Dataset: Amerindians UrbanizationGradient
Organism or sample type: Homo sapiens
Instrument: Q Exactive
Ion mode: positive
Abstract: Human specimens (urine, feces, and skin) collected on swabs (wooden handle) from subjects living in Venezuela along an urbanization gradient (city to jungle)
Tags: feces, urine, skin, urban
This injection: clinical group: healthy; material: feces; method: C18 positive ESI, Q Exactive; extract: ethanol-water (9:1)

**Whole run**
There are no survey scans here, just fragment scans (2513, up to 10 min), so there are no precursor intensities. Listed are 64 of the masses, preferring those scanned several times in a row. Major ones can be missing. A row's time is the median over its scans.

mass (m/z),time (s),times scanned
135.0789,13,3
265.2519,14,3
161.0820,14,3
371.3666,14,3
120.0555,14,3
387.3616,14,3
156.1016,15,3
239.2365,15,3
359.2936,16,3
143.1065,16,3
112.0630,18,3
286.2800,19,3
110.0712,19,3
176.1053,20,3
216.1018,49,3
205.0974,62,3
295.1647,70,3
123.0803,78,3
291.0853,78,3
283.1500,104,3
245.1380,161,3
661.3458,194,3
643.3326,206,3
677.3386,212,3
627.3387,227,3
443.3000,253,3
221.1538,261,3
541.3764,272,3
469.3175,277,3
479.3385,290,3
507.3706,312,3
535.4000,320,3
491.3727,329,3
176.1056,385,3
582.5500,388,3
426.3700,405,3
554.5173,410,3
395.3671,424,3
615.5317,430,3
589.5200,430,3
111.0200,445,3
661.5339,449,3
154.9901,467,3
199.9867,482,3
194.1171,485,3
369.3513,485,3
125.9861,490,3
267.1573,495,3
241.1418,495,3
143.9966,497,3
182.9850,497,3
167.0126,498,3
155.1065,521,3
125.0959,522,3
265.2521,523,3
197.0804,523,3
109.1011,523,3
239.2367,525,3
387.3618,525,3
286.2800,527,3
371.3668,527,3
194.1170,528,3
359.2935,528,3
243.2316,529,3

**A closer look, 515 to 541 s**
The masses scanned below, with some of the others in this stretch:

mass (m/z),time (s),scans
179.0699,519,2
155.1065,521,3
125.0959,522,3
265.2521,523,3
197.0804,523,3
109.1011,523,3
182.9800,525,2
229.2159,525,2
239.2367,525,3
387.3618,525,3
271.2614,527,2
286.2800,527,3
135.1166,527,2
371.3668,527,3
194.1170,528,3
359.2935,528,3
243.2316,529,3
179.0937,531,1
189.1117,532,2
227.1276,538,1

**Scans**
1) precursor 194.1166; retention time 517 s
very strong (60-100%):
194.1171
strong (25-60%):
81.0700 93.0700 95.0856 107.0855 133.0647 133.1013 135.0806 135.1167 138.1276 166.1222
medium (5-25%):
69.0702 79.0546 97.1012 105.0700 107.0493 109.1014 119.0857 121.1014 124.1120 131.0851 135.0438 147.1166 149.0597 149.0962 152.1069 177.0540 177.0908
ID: The ion is C11H16NO2+. This scan alone may not settle the call. Confidence 0.93.
Assigned peaks: m/z 194.1171 precursor; m/z 177.0908 C11H13O2+ loss of NH3; m/z 166.1222 C10H16NO+ loss of CO; m/z 152.1069 C9H14NO+ loss of C2H2O; m/z 149.0962 C10H13O+ loss of CH3NO; m/z 149.0597 C9H9O2+ loss of C2H7N; m/z 138.1276 C9H16N+ loss of C2O2; m/z 135.0806 C9H11O+ loss of C2H5NO; m/z 135.0438 C8H7O2+ loss of C3H9N; m/z 133.0647 C9H9O+ loss of C2H7NO; m/z 131.0851 C10H11+ loss of CH5NO2; m/z 124.1120 C8H14N+ loss of C3H2O2; m/z 119.0857 C9H11+ loss of C2H5NO2; m/z 109.1014 C8H13+ loss of C3H3NO2; m/z 107.0855 C8H11+ loss of C3H5NO2; m/z 107.0493 C7H7O+ loss of C4H9NO; m/z 105.0700 C8H9+ loss of C3H7NO2; m/z 97.1012 C7H13+ loss of C4H3NO2; m/z 95.0856 C7H11+ loss of C4H5NO2; m/z 93.0700 C7H9+; m/z 81.0700 C6H9+; m/z 79.0546 C6H7+; m/z 69.0702 C5H9+

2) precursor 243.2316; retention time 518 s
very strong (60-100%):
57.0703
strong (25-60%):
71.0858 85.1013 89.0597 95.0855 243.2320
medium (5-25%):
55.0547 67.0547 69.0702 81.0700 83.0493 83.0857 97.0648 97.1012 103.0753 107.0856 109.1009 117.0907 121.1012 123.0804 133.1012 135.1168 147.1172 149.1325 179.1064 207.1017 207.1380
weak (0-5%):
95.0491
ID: Likely formula C15H30O2 ([M+H]+, ion C15H31O2+). Confidence 0.97.
Chance of each structure for C15H30O2 [M+H]+: Pentadecanoic acid, CCCCCCCCCCCCCCC(=O)O: 12%; Methyl tetradecanoate, CCCCCCCCCCCCCC(=O)OC: 4%; not listed: 84%
Assigned peaks: m/z 243.2320 precursor; m/z 117.0907 C6H13O2+; m/z 109.1009 C8H13+; m/z 107.0856 C8H11+; m/z 103.0753 C5H11O2+; m/z 97.1012 C7H13+; m/z 97.0648 C6H9O+; m/z 95.0855 C7H11+; m/z 85.1013 C6H13+; m/z 83.0857 C6H11+; m/z 83.0493 C5H7O+; m/z 81.0700 C6H9+; m/z 71.0858 C5H11+; m/z 69.0702 C5H9+; m/z 67.0547 C5H7+; m/z 57.0703 C4H9+; m/z 55.0547 C4H7+

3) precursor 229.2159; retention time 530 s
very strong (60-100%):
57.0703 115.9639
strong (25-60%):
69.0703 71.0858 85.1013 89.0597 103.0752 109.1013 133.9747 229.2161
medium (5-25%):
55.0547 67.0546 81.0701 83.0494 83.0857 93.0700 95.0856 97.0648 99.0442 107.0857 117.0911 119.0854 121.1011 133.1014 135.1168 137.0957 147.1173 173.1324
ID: Likely formula C14H28O2 ([M+H]+, ion C14H29O2+). Confidence 0.97.
Assigned peaks: m/z 229.2161 precursor; m/z 117.0911 C6H13O2+; m/z 109.1013 C8H13+; m/z 107.0857 C8H11+; m/z 103.0752 C5H11O2+; m/z 97.0648 C6H9O+; m/z 95.0856 C7H11+; m/z 93.0700 C7H9+; m/z 85.1013 C6H13+; m/z 83.0857 C6H11+; m/z 83.0494 C5H7O+; m/z 81.0701 C6H9+; m/z 71.0858 C5H11+; m/z 69.0703 C5H9+; m/z 67.0546 C5H7+; m/z 57.0703 C4H9+; m/z 55.0547 C4H7+

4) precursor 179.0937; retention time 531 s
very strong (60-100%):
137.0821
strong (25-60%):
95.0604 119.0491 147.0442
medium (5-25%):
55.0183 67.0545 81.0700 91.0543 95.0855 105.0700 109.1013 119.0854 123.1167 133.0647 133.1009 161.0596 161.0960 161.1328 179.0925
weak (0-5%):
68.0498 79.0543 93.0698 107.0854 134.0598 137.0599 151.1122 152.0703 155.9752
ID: Ion formula probably C8H11N4O+. This scan alone may not settle the call. Confidence 0.73.
Assigned peaks: m/z 179.0925 precursor; m/z 161.0596 C8H7N3O+•; m/z 137.0821 C6H9N4+ loss of C2H2O; m/z 133.0647 C7H7N3+•; m/z 95.0604 C5H7N2+ loss of C3H4N2O; m/z 81.0700 C6H9+ loss of C2H2N4O; m/z 67.0545 C5H7+; m/z 55.0183 C3H3O+

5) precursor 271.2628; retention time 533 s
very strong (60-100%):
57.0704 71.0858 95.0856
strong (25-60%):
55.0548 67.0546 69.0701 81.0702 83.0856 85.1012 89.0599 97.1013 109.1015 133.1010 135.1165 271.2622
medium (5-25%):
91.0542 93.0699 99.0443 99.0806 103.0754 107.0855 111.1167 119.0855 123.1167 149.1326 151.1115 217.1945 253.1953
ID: Likely formula C17H34O2 ([M+H]+, ion C17H35O2+). Confidence 0.93.
Chance of each structure for C17H34O2 [M+H]+: Methyl hexadecanoate, CCCCCCCCCCCCCCCC(=O)OC: 29%; not listed: 71%
Assigned peaks: m/z 271.2622 precursor; m/z 149.1326 C11H17+; m/z 123.1167 C9H15+; m/z 111.1167 C8H15+; m/z 109.1015 C8H13+; m/z 107.0855 C8H11+; m/z 103.0754 C5H11O2+; m/z 99.0806 C6H11O+; m/z 97.1013 C7H13+; m/z 95.0856 C7H11+; m/z 93.0699 C7H9+; m/z 85.1012 C6H13+; m/z 83.0856 C6H11+; m/z 81.0702 C6H9+; m/z 71.0858 C5H11+; m/z 69.0701 C5H9+; m/z 67.0546 C5H7+; m/z 57.0704 C4H9+; m/z 55.0548 C4H7+

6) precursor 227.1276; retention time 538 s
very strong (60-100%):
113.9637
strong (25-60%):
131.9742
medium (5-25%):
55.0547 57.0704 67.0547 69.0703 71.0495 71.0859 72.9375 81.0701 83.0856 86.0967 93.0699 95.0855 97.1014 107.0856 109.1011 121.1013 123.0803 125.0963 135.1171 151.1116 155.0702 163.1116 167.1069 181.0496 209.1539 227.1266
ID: By mass alone: 109.1011 C8H13+, 107.0856 C8H11+, 97.1014 C7H13+, 95.0855 C7H11+, 93.0699 C7H9+, 86.0967 C5H12N+, 83.0856 C6H11+, 81.0701 C6H9+, 71.0859 C5H11+, 69.0703 C5H9+, 67.0547 C5H7+, 57.0704 C4H9+, 55.0547 C4H7+.

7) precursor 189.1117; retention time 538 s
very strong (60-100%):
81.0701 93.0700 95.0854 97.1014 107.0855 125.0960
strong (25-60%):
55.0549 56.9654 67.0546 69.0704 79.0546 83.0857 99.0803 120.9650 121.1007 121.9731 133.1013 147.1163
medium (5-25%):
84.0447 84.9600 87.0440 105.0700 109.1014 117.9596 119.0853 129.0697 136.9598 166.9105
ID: Likely formula C9H16O4 ([M+H]+, ion C9H17O4+). Confidence 0.90.
Chance of each structure for C9H16O4 [M+H]+: Azelaic acid, O=C(O)CCCCCCCC(=O)O: 11%; not listed: 89%
Assigned peaks: m/z 125.0960 C8H13O+ loss of CH2O2 + H2O; m/z 109.1014 C8H13+ loss of CH4O4; m/z 107.0855 C8H11+; m/z 105.0700 C8H9+; m/z 99.0803 C6H11O+ loss of C3H6O3; m/z 97.1014 C7H13+ loss of C2H4O4; m/z 95.0854 C7H11+ loss of C2H6O4; m/z 93.0700 C7H9+; m/z 87.0440 C4H7O2+; m/z 83.0857 C6H11+; m/z 81.0701 C6H9+; m/z 79.0546 C6H7+; m/z 69.0704 C5H9+; m/z 67.0546 C5H7+; m/z 55.0549 C4H7+

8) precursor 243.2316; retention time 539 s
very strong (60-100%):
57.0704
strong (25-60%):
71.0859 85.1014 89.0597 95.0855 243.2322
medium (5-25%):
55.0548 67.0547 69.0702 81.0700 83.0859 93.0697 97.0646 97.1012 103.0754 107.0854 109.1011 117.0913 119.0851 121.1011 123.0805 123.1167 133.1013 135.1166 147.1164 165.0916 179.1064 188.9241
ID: Likely formula C15H30O2 ([M+H]+, ion C15H31O2+). Confidence 0.96.
Chance of each structure for C15H30O2 [M+H]+: Pentadecanoic acid, CCCCCCCCCCCCCCC(=O)O: 12%; Methyl tetradecanoate, CCCCCCCCCCCCCC(=O)OC: 4%; not listed: 84%
Assigned peaks: m/z 243.2322 precursor; m/z 123.1167 C9H15+; m/z 117.0913 C6H13O2+; m/z 109.1011 C8H13+; m/z 107.0854 C8H11+; m/z 103.0754 C5H11O2+; m/z 97.1012 C7H13+; m/z 97.0646 C6H9O+; m/z 95.0855 C7H11+; m/z 93.0697 C7H9+; m/z 85.1014 C6H13+; m/z 83.0859 C6H11+; m/z 81.0700 C6H9+; m/z 71.0859 C5H11+; m/z 69.0702 C5H9+; m/z 67.0547 C5H7+; m/z 57.0704 C4H9+; m/z 55.0548 C4H7+

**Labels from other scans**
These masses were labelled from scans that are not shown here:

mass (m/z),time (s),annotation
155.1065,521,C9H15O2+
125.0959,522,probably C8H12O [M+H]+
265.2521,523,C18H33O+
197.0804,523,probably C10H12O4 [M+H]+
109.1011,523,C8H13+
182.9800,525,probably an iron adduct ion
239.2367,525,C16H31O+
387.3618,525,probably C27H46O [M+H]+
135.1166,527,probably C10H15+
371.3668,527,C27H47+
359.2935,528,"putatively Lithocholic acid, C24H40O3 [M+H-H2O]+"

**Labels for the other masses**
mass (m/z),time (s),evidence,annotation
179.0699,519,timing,probably [M+H-H2O]+ of the molecule that gives 197.0804 (C10H12O4)
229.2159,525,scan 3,probably C14H28O2 [M+H]+
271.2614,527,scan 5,probably C17H34O2 [M+H]+
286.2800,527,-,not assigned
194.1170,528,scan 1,probably C11H16NO2+
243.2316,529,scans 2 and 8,probably C15H30O2 [M+H]+
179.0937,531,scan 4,tentatively C8H11N4O+
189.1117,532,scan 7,probably C9H16O4 [M+H]+
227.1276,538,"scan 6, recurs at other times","not assigned (perhaps background, or a peak's tail)"

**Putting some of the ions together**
- At 523 s, 2 masses probably come from one molecule, C10H12O4: 197.0804 [M+H]+ and 179.0699 [M+H-H2O]+.